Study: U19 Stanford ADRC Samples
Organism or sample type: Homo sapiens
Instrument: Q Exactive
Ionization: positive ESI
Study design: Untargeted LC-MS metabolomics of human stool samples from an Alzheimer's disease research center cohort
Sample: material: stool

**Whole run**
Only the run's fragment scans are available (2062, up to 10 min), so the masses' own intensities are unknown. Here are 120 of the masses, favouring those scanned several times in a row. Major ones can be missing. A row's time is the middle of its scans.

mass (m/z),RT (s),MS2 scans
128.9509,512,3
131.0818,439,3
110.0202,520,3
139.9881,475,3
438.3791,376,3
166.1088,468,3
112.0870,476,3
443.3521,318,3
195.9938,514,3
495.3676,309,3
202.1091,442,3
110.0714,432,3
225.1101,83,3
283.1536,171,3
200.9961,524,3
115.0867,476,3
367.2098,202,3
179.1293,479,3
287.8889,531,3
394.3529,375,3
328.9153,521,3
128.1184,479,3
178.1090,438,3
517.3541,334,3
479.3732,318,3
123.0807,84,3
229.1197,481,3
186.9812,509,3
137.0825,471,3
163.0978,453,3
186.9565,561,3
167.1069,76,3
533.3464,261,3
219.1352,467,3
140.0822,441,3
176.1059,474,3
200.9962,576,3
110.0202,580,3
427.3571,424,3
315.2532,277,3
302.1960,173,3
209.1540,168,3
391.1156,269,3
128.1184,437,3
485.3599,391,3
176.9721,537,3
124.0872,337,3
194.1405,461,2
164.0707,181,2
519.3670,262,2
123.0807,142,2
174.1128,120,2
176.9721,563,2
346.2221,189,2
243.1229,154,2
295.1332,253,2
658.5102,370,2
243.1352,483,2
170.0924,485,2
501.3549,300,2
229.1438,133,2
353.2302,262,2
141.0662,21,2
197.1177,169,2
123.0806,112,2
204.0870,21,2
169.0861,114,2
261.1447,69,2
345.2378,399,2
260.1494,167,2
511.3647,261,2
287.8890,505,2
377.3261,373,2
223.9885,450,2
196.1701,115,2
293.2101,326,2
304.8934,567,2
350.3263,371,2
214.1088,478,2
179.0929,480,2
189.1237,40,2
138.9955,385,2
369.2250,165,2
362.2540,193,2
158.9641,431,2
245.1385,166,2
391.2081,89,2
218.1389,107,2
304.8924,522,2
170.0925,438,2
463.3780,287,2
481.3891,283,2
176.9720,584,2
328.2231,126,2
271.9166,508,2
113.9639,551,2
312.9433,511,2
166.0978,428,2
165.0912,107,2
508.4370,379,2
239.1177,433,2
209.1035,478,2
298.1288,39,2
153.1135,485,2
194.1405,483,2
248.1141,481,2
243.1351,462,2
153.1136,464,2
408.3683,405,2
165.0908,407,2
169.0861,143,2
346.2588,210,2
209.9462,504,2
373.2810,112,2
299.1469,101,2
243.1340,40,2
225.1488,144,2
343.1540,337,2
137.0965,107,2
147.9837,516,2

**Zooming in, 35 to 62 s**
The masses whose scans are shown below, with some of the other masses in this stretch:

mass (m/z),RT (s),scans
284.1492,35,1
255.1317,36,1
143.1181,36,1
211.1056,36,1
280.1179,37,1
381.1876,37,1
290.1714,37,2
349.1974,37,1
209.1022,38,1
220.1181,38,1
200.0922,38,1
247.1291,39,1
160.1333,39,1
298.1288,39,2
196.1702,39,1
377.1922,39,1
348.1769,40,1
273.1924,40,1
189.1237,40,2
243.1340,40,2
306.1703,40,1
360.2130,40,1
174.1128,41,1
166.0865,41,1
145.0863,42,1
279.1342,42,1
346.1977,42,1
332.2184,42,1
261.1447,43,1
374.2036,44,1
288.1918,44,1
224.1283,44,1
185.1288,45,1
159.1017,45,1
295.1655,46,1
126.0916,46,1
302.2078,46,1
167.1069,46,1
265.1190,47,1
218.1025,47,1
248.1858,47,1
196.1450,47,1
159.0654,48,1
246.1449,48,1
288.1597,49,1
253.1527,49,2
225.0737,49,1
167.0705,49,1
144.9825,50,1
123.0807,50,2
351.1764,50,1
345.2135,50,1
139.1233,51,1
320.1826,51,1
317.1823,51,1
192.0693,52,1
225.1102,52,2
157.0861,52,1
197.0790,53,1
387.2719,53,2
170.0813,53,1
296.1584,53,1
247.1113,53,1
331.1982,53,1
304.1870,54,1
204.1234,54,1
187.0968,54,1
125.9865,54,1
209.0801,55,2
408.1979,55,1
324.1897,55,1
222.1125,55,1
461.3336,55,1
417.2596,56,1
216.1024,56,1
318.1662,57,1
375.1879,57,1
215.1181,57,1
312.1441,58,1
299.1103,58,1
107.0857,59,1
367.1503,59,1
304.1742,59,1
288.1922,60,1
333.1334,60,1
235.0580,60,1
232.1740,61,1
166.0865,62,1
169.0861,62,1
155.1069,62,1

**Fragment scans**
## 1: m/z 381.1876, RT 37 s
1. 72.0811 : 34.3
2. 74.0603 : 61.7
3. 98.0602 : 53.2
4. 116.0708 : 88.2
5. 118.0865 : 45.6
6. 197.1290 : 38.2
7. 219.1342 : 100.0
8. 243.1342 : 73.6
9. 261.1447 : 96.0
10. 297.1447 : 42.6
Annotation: Likely formula C15H28N2O9 ([M+H]+, ion C15H29N2O9+). (p = 0.84).
Peaks:
- 297.1447 C14H21N2O5+
- 261.1447 C11H21N2O5+
- 243.1342 C11H19N2O4+
- 219.1342 C9H19N2O4+
- 197.1290 C10H17N2O2+
- 118.0865 C5H12NO2+
- 116.0708 C5H10NO2+
- 98.0602 C5H8NO+
- 74.0603 C3H8NO+
- 72.0811 C4H10N+

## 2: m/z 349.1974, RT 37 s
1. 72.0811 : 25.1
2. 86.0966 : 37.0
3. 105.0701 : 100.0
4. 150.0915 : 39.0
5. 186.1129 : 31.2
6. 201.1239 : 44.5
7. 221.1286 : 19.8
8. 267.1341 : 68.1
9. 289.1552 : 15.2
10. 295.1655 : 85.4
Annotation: Likely formula C15H28N2O7 ([M+H]+, ion C15H29N2O7+). A better scan would help confirm this. (p = 0.86).
Peaks:
- 295.1655 C15H23N2O4+
- 267.1341 C13H19N2O4+
- 221.1286 C12H17N2O2+
- 201.1239 C9H17N2O3+
- 186.1129 C9H16NO3+
- 150.0915 C9H12NO+
- 105.0701 C8H9+
- 86.0966 C5H12N+
- 72.0811 C4H10N+

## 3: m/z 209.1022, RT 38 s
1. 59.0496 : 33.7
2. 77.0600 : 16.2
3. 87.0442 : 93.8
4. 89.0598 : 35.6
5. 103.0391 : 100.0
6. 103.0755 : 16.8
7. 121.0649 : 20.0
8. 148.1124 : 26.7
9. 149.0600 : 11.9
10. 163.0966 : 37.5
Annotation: Ion formula C8H17O6+; adduct and structure open. (p = 0.97).
Peaks:
- 163.0966 C7H15O4+
- 103.0755 C5H11O2+
- 103.0391 C4H7O3+
- 89.0598 C4H9O2+
- 87.0442 C4H7O2+
- 77.0600 C3H9O2+
- 59.0496 C3H7O+

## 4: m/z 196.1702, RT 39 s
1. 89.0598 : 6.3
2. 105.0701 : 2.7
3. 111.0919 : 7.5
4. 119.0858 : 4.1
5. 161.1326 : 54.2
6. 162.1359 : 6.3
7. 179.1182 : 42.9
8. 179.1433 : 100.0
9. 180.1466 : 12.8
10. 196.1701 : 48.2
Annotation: Neutral losses: NH3 to 179.1433, H2O + NH3 to 161.1326.

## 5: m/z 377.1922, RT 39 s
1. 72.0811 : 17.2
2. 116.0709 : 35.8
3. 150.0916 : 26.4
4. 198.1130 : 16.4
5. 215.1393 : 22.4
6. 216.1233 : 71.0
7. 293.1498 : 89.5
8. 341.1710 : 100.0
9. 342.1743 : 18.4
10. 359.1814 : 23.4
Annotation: Likely formula C16H28N2O8 ([M+H]+, ion C16H29N2O8+). (p = 0.89). Class: Carboxylic acids and derivatives.
Peaks:
- 359.1814 C16H27N2O7+
- 341.1710 C16H25N2O6+
- 293.1498 C15H21N2O4+
- 216.1233 C10H18NO4+
- 215.1393 C10H19N2O3+
- 198.1130 C10H16NO3+
- 150.0916 C9H12NO+
- 116.0709 C5H10NO2+
- 72.0811 C4H10N+
Chance of each structure for C16H28N2O8 [M+H]+:
- CC(C)C(NCC(=O)C(O)C(O)C(O)CO)C(=O)N1CCCC1C(=O)O (in silico) (9%)
- CC(C)C(NCC1(O)OC(CO)C(O)C1O)C(=O)N1CCCC1C(=O)O (in silico) (5%)
- other (86%)

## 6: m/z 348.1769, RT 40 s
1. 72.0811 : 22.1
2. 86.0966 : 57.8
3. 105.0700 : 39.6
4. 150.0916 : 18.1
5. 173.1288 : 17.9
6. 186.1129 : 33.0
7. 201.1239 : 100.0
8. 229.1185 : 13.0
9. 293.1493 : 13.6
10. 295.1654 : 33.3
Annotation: Likely formula C14H25N3O7 ([M+H]+, ion C14H26N3O7+). (p = 0.97). Class: Polypeptides.
Peaks:
- 229.1185 C10H17N2O4+
- 201.1239 C9H17N2O3+
- 186.1129 C9H16NO3+
- 173.1288 C8H17N2O2+
- 150.0916 C9H12NO+
- 105.0700 C8H9+
- 86.0966 C5H12N+
- 72.0811 C4H10N+

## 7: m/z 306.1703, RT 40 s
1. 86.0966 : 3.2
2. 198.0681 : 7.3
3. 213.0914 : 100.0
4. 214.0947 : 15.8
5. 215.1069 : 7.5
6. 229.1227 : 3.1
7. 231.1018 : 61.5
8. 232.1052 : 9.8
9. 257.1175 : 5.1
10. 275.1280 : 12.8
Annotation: Ion formula C17H24NO4+; adduct and structure open. (p = 0.99).
Peaks:
- 275.1280 C16H19O4+
- 257.1175 C16H17O3+
- 231.1018 C14H15O3+
- 215.1069 C14H15O2+
- 213.0914 C14H13O2+

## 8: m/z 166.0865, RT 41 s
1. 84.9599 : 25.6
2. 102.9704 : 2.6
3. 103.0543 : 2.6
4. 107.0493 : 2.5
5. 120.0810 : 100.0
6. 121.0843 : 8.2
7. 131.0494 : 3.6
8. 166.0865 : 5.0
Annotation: Tentative: Phenylalanine (C9H11NO2, [M+H]+), NC(Cc1ccccc1)C(=O)O, or a close isomer. Compound class: Carboxylic acids and derivatives.
Peaks:
- 166.0865 C9H12NO2+ precursor
- 131.0494 C9H7O+
- 120.0810 C8H10N+
- 107.0493 C7H7O+
- 103.0543 C8H7+

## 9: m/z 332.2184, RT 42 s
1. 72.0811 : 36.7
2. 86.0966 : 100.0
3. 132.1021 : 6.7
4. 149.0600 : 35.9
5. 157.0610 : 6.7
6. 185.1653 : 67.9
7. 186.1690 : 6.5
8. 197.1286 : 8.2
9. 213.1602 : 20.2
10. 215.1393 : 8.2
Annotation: Likely formula C15H29N3O5 ([M+H]+, ion C15H30N3O5+). (p = 0.97).
Peaks:
- 215.1393 C10H19N2O3+
- 213.1602 C11H21N2O2+
- 197.1286 C10H17N2O2+
- 185.1653 C10H21N2O+
- 157.0610 C6H9N2O3+
- 149.0600 C9H9O2+
- 132.1021 C6H14NO2+
- 86.0966 C5H12N+
- 72.0811 C4H10N+

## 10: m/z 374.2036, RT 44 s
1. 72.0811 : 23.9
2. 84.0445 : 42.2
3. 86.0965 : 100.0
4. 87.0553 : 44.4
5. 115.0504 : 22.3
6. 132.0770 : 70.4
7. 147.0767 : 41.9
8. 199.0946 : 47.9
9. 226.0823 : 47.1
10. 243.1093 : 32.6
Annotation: Likely formula C15H27N5O6 ([M+H]+, ion C15H28N5O6+). (p = 0.96). Class: Polypeptides.
Peaks:
- 243.1093 C9H15N4O4+
- 226.0823 C9H12N3O4+
- 199.0946 C8H13N3O3+•
- 147.0767 C5H11N2O3+
- 132.0770 C4H10N3O2+
- 115.0504 C4H7N2O2+
- 87.0553 C3H7N2O+
- 86.0965 C5H12N+
- 84.0445 C4H6NO+
- 72.0811 C4H10N+
Chance of each structure for C15H27N5O6 [M+H]+:
- Asn-Gln-Ile, CCC(C)C(NC(=O)C(CCC(N)=O)NC(=O)C(N)CC(N)=O)C(=O)O (9%)
- Asn-Gln-Leu, CC(C)CC(NC(=O)C(CCC(N)=O)NC(=O)C(N)CC(N)=O)C(=O)O (7%)
- other (84%)

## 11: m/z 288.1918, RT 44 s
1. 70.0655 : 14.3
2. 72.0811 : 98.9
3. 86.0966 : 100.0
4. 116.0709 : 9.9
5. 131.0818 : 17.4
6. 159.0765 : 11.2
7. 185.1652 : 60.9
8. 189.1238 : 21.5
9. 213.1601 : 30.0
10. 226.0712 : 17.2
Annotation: Likely formula C13H25N3O4 ([M+H]+, ion C13H26N3O4+). (p = 0.98). Class: Polypeptides.
Peaks:
- 213.1601 C11H21N2O2+
- 189.1238 C8H17N2O3+
- 185.1652 C10H21N2O+
- 159.0765 C6H11N2O3+
- 131.0818 C5H11N2O2+
- 116.0709 C5H10NO2+
- 86.0966 C5H12N+
- 72.0811 C4H10N+
- 70.0655 C4H8N+

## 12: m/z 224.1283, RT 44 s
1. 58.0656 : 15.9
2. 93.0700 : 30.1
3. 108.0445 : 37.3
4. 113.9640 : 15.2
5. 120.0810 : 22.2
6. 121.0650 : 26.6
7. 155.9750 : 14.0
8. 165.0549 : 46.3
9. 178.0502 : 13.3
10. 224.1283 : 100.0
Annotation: Ion formula C12H18NO3+; adduct and structure open. (p = 0.99).
Peaks:
- 224.1283 C12H18NO3+ precursor
- 165.0549 C9H9O3+
- 121.0650 C8H9O+
- 120.0810 C8H10N+
- 108.0445 C6H6NO+
- 93.0700 C7H9+
- 58.0656 C3H8N+

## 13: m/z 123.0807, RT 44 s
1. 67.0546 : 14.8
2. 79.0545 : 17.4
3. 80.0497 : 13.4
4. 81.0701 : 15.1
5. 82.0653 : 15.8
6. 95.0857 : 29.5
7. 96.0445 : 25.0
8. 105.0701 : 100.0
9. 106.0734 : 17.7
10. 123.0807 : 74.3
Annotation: Ion formula C8H11O+; adduct and structure open. Possibly formed in the source. (p = 0.90).
Peaks:
- 123.0807 C8H11O+ precursor
- 105.0701 C8H9+
- 95.0857 C7H11+
- 81.0701 C6H9+
- 79.0545 C6H7+
- 67.0546 C5H7+

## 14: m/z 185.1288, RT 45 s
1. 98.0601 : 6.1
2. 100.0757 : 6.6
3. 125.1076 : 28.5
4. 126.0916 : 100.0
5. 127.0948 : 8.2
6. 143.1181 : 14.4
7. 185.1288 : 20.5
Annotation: Ion formula C9H17N2O2+; adduct and structure open. (p = 1.00).
Peaks:
- 185.1288 C9H17N2O2+ precursor
- 143.1181 C7H15N2O+
- 126.0916 C7H12NO+
- 125.1076 C7H13N2+
- 100.0757 C5H10NO+
- 98.0601 C5H8NO+

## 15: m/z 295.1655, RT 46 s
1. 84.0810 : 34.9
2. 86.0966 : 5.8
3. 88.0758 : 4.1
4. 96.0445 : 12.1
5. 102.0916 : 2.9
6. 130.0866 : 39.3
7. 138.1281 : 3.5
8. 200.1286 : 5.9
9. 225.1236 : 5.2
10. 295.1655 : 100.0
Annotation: Ion formula C15H23N2O4+; adduct and structure open. (p = 0.92). Class: Carboxylic acids and derivatives.
Peaks:
- 295.1655 C15H23N2O4+ precursor
- 225.1236 C11H17N2O3+
- 200.1286 C10H18NO3+
- 138.1281 C9H16N+
- 130.0866 C6H12NO2+
- 102.0916 C5H12NO+
- 96.0445 C5H6NO+
- 88.0758 C4H10NO+
- 86.0966 C5H12N+
- 84.0810 C5H10N+

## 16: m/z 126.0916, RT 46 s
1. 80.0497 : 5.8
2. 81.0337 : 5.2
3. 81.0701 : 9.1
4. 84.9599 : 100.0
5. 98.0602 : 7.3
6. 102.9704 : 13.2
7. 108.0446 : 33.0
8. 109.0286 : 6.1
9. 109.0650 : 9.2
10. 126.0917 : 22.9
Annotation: Ion formula C7H12NO+; adduct and structure open. Possibly formed in the source. Much of the strong signal is not assigned to this ion.

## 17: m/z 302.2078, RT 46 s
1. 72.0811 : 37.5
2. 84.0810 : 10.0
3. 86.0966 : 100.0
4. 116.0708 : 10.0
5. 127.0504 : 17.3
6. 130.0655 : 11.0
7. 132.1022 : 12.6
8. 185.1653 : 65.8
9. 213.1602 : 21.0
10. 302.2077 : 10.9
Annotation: Likely formula C14H27N3O4 ([M+H]+, ion C14H28N3O4+). (p = 0.97). Class: Polypeptides.
Peaks:
- 302.2077 C14H28N3O4+ precursor
- 213.1602 C11H21N2O2+
- 185.1653 C10H21N2O+
- 132.1022 C6H14NO2+
- 130.0655 C9H8N+
- 127.0504 C5H7N2O2+
- 116.0708 C5H10NO2+
- 86.0966 C5H12N+
- 84.0810 C5H10N+
- 72.0811 C4H10N+
Chance of each structure for C14H27N3O4 [M+H]+:
- Ile-Val-Ala, CCC(C)C(N)C(=O)NC(C(=O)NC(C)C(=O)O)C(C)C (6%)
- Val-Ile-Ala, CCC(C)C(NC(=O)C(N)C(C)C)C(=O)NC(C)C(=O)O (4%)
- other (90%)

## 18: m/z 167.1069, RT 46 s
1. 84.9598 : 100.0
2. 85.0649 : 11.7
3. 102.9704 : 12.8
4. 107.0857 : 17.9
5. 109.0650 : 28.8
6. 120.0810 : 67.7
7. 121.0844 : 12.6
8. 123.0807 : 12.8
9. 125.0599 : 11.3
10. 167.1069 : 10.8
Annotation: Neutral losses: C3H6 to 125.0599, C2H4O2 to 107.0857. Small ions: 125.0599 C7H9O2+, 123.0807 C8H11O+, 120.0810 C8H10N+, 109.0650 C7H9O+, 107.0857 C8H11+, 85.0649 C5H9O+. Commonly read as 120.0810 (phenylalanine immonium), though other structures fit.

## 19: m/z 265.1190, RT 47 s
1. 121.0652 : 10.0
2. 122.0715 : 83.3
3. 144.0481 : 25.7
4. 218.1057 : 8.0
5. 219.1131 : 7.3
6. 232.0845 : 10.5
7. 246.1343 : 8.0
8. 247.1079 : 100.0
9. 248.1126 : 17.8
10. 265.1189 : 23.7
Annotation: Ion formula C13H17N2O4+; adduct and structure open.

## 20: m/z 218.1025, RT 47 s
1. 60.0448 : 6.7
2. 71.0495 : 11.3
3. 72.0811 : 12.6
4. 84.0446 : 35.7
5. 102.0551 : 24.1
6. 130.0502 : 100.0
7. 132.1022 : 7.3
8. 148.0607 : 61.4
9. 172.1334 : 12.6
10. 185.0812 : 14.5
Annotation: Likely formula C9H15NO5 ([M+H]+, ion C9H16NO5+). (p = 0.94). Class: Carboxylic acids and derivatives.
Peaks:
- 148.0607 C5H10NO4+
- 132.1022 C6H14NO2+
- 130.0502 C5H8NO3+
- 102.0551 C4H8NO2+
- 84.0446 C4H6NO+
- 72.0811 C4H10N+
- 71.0495 C4H7O+
- 60.0448 C2H6NO+
Chance of each structure for C9H15NO5 [M+H]+:
- 2-(butanoylamino)pentanedioic acid, CCCC(=O)NC(CCC(=O)O)C(=O)O (42%)
- other (58%)

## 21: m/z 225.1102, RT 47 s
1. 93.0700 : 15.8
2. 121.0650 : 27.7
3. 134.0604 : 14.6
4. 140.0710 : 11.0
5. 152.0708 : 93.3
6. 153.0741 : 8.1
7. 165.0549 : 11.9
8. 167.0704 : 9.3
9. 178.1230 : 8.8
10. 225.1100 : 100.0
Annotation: Ion formula C10H18NaO4+; adduct and structure open. A better scan would help confirm this.

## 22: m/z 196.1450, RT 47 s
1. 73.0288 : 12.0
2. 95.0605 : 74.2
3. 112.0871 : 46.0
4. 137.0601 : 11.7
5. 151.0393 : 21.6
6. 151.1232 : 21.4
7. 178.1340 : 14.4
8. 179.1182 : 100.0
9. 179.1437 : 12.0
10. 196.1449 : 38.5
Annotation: Likely formula C10H17N3O ([M+H]+, ion C10H18N3O+). (p = 0.92). Class: Fatty Acyls.
Peaks:
- 196.1449 C10H18N3O+ precursor
- 179.1182 C10H15N2O+
- 178.1340 C10H16N3+
- 151.1232 C9H15N2+
- 112.0871 C5H10N3+
- 95.0605 C5H7N2+

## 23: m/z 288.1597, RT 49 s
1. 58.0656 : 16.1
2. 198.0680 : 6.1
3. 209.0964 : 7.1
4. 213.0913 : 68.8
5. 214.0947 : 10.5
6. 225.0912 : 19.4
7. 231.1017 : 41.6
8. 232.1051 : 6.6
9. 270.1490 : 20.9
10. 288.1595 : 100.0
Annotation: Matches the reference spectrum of galanthamine. Formula C17H21NO3, ion [M+H]+, structure COc1ccc2c3c1OC1CC(O)C=CC31CCN(C)C2. Stereochemistry is not determined. Class: Alkaloids and derivatives / Amaryllidaceae alkaloids.
Peaks:
- 288.1595 C17H22NO3+ precursor
- 270.1490 C17H20NO2+
- 231.1017 C14H15O3+
- 225.0912 C15H13O2+
- 213.0913 C14H13O2+
- 209.0964 C15H13O+
- 58.0656 C3H8N+

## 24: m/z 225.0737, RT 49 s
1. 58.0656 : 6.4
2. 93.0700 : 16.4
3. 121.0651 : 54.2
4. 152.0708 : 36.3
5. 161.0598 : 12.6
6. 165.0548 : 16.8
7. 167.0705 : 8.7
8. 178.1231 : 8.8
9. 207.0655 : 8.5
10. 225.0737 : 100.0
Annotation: Ion formula C9H14NaO5+; adduct and structure open. Another ion of the same compound would help confirm this. (p = 0.96).
Peaks:
- 225.0737 C9H14NaO5+ precursor
- 167.0705 C9H11O3+
- 165.0548 C9H9O3+
- 121.0651 C8H9O+
- 93.0700 C7H9+

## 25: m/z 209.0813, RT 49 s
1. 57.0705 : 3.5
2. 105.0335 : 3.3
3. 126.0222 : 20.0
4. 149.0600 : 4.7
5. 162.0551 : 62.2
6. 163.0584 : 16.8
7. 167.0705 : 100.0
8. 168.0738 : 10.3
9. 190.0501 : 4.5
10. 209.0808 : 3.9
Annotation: Ion formula C11H13O4+; adduct and structure open.

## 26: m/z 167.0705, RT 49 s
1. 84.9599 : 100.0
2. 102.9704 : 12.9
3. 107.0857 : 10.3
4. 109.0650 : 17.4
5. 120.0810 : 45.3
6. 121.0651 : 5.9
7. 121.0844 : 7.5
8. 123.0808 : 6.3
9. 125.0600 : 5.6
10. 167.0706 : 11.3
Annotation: Small ions: 125.0600 C7H9O2+, 123.0808 C8H11O+, 121.0651 C8H9O+, 109.0650 C7H9O+, 107.0857 C8H11+.

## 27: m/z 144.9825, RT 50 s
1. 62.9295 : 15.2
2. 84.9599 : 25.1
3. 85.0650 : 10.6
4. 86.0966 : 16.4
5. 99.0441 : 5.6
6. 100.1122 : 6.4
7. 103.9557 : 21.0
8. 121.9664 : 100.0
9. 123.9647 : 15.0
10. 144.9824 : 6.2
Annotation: Reads as inorganic or metal-containing ion. (p = 0.80)

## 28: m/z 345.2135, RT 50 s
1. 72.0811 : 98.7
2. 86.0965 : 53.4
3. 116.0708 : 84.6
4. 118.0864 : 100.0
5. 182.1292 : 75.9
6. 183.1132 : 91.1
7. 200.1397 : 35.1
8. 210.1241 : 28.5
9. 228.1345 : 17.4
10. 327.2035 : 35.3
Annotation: Likely formula C15H28N4O5 ([M+H]+, ion C15H29N4O5+). (p = 0.98).
Peaks:
- 327.2035 C15H27N4O4+
- 228.1345 C10H18N3O3+
- 210.1241 C10H16N3O2+
- 200.1397 C9H18N3O2+
- 183.1132 C9H15N2O2+
- 182.1292 C9H16N3O+
- 118.0864 C5H12NO2+
- 116.0708 C5H10NO2+
- 86.0965 C5H12N+
- 72.0811 C4H10N+
Chance of each structure for C15H28N4O5 [M+H]+:
- Gln-Val-Val, CC(C)C(NC(=O)C(NC(=O)C(N)CCC(N)=O)C(C)C)C(=O)O (24%)
- other (76%)

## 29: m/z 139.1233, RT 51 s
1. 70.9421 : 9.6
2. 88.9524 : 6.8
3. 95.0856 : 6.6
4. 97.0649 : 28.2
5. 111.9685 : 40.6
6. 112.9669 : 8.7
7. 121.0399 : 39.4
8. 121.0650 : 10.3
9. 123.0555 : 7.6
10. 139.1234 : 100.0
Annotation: Ion formula probably C8H15N2+. This spectrum alone may not be enough to confirm it. Much of the strong signal is not assigned to this ion.

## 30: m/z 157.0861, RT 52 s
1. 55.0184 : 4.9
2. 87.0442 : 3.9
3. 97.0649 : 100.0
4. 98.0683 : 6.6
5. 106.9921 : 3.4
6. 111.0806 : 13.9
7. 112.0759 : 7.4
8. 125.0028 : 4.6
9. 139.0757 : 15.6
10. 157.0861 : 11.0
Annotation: Likely formula C8H12O3 ([M+H]+, ion C8H13O3+). (p = 0.86).
Peaks:
- 157.0861 C8H13O3+ precursor
- 139.0757 C8H11O2+
- 111.0806 C7H11O+
- 97.0649 C6H9O+
- 55.0184 C3H3O+
Chance of each structure for C8H12O3 [M+H]+:
- 6-(2-oxopropyl)oxan-2-one, CC(=O)CC1CCCC(=O)O1 (14%)
- 5-butanoyloxolan-2-one, CCCC(=O)C1CCC(=O)O1 (8%)
- 3-(3-oxobutyl)oxolan-2-one, CC(=O)CCC1CCOC1=O (4%)
- other (74%)

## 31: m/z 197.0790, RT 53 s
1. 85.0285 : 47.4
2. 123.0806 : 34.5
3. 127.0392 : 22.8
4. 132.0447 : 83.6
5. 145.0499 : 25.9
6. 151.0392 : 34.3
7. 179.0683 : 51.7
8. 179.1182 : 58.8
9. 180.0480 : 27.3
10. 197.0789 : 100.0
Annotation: Neutral losses: H2O to 179.0683. Small ions: 145.0499 C6H9O4+, 127.0392 C6H7O3+, 85.0285 C4H5O2+.

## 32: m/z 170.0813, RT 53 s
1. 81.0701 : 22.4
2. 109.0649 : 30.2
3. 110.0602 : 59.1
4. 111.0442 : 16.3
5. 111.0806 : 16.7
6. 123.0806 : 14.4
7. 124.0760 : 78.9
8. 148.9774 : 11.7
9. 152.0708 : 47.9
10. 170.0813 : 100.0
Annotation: Ion formula C8H12NO3+; adduct and structure open. (p = 0.99).
Peaks:
- 170.0813 C8H12NO3+ precursor
- 152.0708 C8H10NO2+
- 124.0760 C7H10NO+
- 111.0806 C7H11O+
- 111.0442 C6H7O2+
- 110.0602 C6H8NO+
- 109.0649 C7H9O+
- 81.0701 C6H9+

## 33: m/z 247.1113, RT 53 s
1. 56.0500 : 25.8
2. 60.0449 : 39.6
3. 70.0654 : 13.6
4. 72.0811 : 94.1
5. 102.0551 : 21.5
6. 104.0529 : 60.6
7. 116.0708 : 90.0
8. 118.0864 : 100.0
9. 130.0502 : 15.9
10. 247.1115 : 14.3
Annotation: Likely Methionylproline, CSCCC(N)C(=O)N1CCCC1C(=O)O or a close isomer (C10H18N2O3S, [M+H]+). (p = 0.72). Class: Carboxylic acids and derivatives.
Peaks:
- 247.1115 C10H19N2O3S+ precursor
- 130.0502 C5H8NO3+
- 118.0864 C5H12NO2+
- 116.0708 C5H10NO2+
- 104.0529 C4H10NS+
- 102.0551 C4H8NO2+
- 72.0811 C4H10N+
- 70.0654 C4H8N+
- 60.0449 C2H6NO+
- 56.0500 C3H6N+

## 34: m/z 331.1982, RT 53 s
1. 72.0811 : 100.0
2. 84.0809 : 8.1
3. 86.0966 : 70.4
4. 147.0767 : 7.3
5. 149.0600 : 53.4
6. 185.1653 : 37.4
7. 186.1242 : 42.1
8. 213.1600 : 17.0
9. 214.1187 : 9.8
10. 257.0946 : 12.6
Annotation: Tentatively Asn-Val-Val, CC(C)C(NC(=O)C(NC(=O)C(N)CC(N)=O)C(C)C)C(=O)O or a related isomer (C14H26N4O5, [M+H]+). (p = 0.52). Class: Polypeptides.
Peaks:
- 214.1187 C9H16N3O3+
- 213.1600 C11H21N2O2+
- 186.1242 C8H16N3O2+
- 185.1653 C10H21N2O+
- 149.0600 C9H9O2+
- 147.0767 C5H11N2O3+
- 86.0966 C5H12N+
- 84.0809 C5H10N+
- 72.0811 C4H10N+
Chance of each structure for C14H26N4O5 [M+H]+:
- Asn-Val-Val, CC(C)C(NC(=O)C(NC(=O)C(N)CC(N)=O)C(C)C)C(=O)O (37%)
- other (63%)

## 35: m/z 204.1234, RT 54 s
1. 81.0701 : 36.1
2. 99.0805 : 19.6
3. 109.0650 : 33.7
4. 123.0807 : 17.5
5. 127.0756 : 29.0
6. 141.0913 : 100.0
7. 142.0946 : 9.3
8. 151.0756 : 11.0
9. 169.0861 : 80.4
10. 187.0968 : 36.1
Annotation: Likely formula C9H14O4 ([M+NH4]+, ion C9H18NO4+). (p = 0.93).
Peaks:
- 187.0968 C9H15O4+
- 169.0861 C9H13O3+
- 151.0756 C9H11O2+
- 141.0913 C8H13O2+
- 127.0756 C7H11O2+
- 123.0807 C8H11O+
- 109.0650 C7H9O+
- 99.0805 C6H11O+
- 81.0701 C6H9+

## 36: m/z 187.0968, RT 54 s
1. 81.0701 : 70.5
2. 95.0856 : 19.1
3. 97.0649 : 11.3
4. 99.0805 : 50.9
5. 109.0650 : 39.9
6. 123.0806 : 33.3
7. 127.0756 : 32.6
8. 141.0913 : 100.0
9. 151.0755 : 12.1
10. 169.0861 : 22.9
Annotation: Comes out with scan 35, and together they fit one molecule, C9H14O4, as [M+NH4]+ there and [M+H]+ here. So this ion is probably C9H15O4+.
Peaks:
- 169.0861 C9H13O3+
- 151.0755 C9H11O2+
- 141.0913 C8H13O2+
- 127.0756 C7H11O2+
- 123.0806 C8H11O+
- 109.0650 C7H9O+
- 99.0805 C6H11O+
- 97.0649 C6H9O+
- 95.0856 C7H11+
- 81.0701 C6H9+

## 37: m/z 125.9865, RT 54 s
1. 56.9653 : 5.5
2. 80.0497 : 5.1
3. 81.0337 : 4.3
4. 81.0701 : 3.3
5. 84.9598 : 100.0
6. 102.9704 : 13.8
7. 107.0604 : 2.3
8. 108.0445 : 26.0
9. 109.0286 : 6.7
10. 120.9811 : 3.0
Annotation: Reads as calcium adduct ion (CaC3H4NO2+). (p = 0.65)

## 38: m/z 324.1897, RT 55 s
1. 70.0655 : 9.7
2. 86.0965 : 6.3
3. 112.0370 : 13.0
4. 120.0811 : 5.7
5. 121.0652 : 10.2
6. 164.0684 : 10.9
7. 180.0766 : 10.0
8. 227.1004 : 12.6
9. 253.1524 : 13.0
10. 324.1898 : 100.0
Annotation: Likely formula C14H27N3O4 ([M+Na]+, ion C14H27N3NaO4+). Another ion of the same compound would help confirm this. (p = 0.90).
Peaks:
- 324.1898 C14H27N3NaO4+ precursor
- 253.1524 C11H22N2NaO3+
- 227.1004 C8H16N2NaO4+
- 164.0684 C7H11NNaO2+
- 121.0652 C8H9O+
- 120.0811 C8H10N+
- 112.0370 C3H7NNaO2+
- 86.0965 C5H12N+
- 70.0655 C4H8N+

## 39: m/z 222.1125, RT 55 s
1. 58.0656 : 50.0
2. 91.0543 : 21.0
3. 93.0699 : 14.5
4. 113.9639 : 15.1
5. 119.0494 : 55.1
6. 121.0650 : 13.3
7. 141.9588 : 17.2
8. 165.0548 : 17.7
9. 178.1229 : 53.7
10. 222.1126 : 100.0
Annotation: Ion formula C12H16NO3+; adduct and structure open. (p = 1.00).
Peaks:
- 222.1126 C12H16NO3+ precursor
- 178.1229 C11H16NO+
- 165.0548 C9H9O3+
- 121.0650 C8H9O+
- 119.0494 C8H7O+
- 93.0699 C7H9+
- 91.0543 C7H7+
- 58.0656 C3H8N+

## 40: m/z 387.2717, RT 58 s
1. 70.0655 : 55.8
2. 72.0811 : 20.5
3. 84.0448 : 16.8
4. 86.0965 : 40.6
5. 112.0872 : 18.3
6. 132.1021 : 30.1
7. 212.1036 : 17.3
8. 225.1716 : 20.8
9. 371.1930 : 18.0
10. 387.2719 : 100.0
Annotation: Ion formula probably C17H35N6O4+. (p = 0.56).
Peaks:
- 387.2719 C17H35N6O4+ precursor
- 225.1716 C11H21N4O+
- 212.1036 C9H14N3O3+
- 132.1021 C6H14NO2+
- 112.0872 C5H10N3+
- 86.0965 C5H12N+
- 84.0448 C4H6NO+
- 72.0811 C4H10N+
- 70.0655 C4H8N+
Chance of each structure for C17H34N6O4 [M+H]+:
- Ile-Arg-Val, CCC(C)C(N)C(=O)NC(CCCN=C(N)N)C(=O)NC(C(=O)O)C(C)C (15%)
- Val-Arg-Ile, CCC(C)C(NC(=O)C(CCCN=C(N)N)NC(=O)C(N)C(C)C)C(=O)O (7%)
- Arg-Ile-Val, CCC(C)C(NC(=O)C(N)CCCN=C(N)N)C(=O)NC(C(=O)O)C(C)C (6%)
- Leu-Arg-Val, CC(C)CC(N)C(=O)NC(CCCN=C(N)N)C(=O)NC(C(=O)O)C(C)C (5%)
- Arg-Leu-Val, CC(C)CC(NC(=O)C(N)CCCN=C(N)N)C(=O)NC(C(=O)O)C(C)C (4%)
- other (63%)

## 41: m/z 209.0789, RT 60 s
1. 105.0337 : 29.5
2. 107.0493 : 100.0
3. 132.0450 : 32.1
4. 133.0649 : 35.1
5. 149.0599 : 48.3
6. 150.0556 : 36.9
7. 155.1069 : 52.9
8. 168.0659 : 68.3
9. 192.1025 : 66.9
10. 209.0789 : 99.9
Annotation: Ion formula C9H14NaO4+; adduct and structure open. Another ion of the same compound would help confirm this.

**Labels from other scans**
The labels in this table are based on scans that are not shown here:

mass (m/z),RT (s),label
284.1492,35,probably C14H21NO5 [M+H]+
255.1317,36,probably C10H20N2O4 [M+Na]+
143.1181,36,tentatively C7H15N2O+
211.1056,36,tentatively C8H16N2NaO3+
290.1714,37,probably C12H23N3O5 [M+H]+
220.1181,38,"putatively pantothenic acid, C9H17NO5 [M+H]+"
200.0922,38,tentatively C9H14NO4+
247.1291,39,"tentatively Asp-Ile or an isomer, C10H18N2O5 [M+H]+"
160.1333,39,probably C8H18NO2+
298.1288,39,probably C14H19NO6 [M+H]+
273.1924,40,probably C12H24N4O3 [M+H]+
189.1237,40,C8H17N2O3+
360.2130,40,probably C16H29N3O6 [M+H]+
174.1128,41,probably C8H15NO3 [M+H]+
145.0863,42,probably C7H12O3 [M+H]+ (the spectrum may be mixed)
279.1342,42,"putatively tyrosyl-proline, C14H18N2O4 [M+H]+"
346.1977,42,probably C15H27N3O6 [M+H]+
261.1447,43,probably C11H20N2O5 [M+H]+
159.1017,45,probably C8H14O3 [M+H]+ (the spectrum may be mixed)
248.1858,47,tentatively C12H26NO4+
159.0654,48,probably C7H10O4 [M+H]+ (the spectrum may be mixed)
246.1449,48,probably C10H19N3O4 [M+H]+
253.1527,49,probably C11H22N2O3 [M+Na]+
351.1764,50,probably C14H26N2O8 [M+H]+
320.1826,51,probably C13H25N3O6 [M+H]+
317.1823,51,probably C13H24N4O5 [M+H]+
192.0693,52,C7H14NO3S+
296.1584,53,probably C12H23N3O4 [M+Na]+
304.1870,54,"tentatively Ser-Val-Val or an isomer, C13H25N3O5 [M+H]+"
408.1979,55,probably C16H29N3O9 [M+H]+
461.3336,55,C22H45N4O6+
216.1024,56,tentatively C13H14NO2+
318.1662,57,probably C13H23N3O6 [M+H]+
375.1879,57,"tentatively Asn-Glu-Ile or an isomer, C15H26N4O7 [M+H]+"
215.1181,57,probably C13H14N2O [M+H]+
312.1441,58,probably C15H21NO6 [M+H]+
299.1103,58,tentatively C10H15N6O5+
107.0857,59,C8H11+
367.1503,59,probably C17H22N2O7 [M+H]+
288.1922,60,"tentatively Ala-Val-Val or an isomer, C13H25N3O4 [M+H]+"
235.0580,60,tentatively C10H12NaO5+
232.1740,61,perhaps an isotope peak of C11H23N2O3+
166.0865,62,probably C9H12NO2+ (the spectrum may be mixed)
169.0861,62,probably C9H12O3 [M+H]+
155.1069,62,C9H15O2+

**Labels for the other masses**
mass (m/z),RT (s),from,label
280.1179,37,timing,probably [M+H-H2O]+ of the molecule that gives 298.1288 (C14H19NO6)
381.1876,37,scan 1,probably C15H28N2O9 [M+H]+
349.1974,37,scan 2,probably C15H28N2O7 [M+H]+
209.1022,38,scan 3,C8H17O6+
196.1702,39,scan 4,unassigned
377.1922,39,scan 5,probably C16H28N2O8 [M+H]+
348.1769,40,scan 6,probably C14H25N3O7 [M+H]+
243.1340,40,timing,probably [M+H-H2O]+ of the molecule that gives 261.1447 (C11H20N2O5)
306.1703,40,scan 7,C17H24NO4+
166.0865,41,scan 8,"tentatively Phenylalanine or an isomer, C9H11NO2 [M+H]+"
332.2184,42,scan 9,probably C15H29N3O5 [M+H]+
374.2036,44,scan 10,probably C15H27N5O6 [M+H]+
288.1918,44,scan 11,probably C13H25N3O4 [M+H]+
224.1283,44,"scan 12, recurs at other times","C12H18NO3+ (perhaps background, or a peak's tail)"
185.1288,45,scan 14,C9H17N2O2+
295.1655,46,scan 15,C15H23N2O4+
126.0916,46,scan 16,probably C7H12NO+ (the spectrum may be mixed)
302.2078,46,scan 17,probably C14H27N3O4 [M+H]+
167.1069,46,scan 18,unassigned
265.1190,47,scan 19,probably C13H17N2O4+
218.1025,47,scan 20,probably C9H15NO5 [M+H]+
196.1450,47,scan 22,probably C10H17N3O [M+H]+
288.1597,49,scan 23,"putatively galanthamine, C17H21NO3 [M+H]+"
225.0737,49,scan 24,probably C9H14NaO5+
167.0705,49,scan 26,unassigned
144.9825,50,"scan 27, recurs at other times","probably an inorganic or metal-containing ion (perhaps background, or a peak's tail)"
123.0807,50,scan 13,C8H11O+
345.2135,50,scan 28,probably C15H28N4O5 [M+H]+
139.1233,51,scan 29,tentatively C8H15N2+ (the spectrum may be mixed)
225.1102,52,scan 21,probably C10H18NaO4+
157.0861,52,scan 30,probably C8H12O3 [M+H]+
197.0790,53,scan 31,unassigned
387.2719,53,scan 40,tentatively C17H35N6O4+
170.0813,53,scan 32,C8H12NO3+
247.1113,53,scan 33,"likely Methionylproline or an isomer, C10H18N2O3S [M+H]+"
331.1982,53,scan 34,"tentatively Asn-Val-Val or an isomer, C14H26N4O5 [M+H]+"
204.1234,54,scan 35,probably C9H14O4 [M+NH4]+
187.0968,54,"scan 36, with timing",probably [M+H]+ of the molecule that gives 204.1234 (C9H14O4)
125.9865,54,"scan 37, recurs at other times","probably a calcium adduct ion (perhaps background, or a peak's tail)"
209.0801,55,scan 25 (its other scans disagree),probably C11H13O4+
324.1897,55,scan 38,probably C14H27N3O4 [M+Na]+
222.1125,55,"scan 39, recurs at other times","C12H16NO3+ (perhaps background, or a peak's tail)"
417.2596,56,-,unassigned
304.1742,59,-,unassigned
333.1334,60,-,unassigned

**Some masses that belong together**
- At 39 s, 2 masses probably come from one molecule, C14H19NO6: 298.1288 [M+H]+ and 280.1179 [M+H-H2O]+.
- At 43 s, 2 masses probably come from one molecule, C11H20N2O5: 261.1447 [M+H]+ and 243.1340 [M+H-H2O]+.
- At 54 s, 2 masses probably come from one molecule, C9H14O4: 204.1234 [M+NH4]+ and 187.0968 [M+H]+.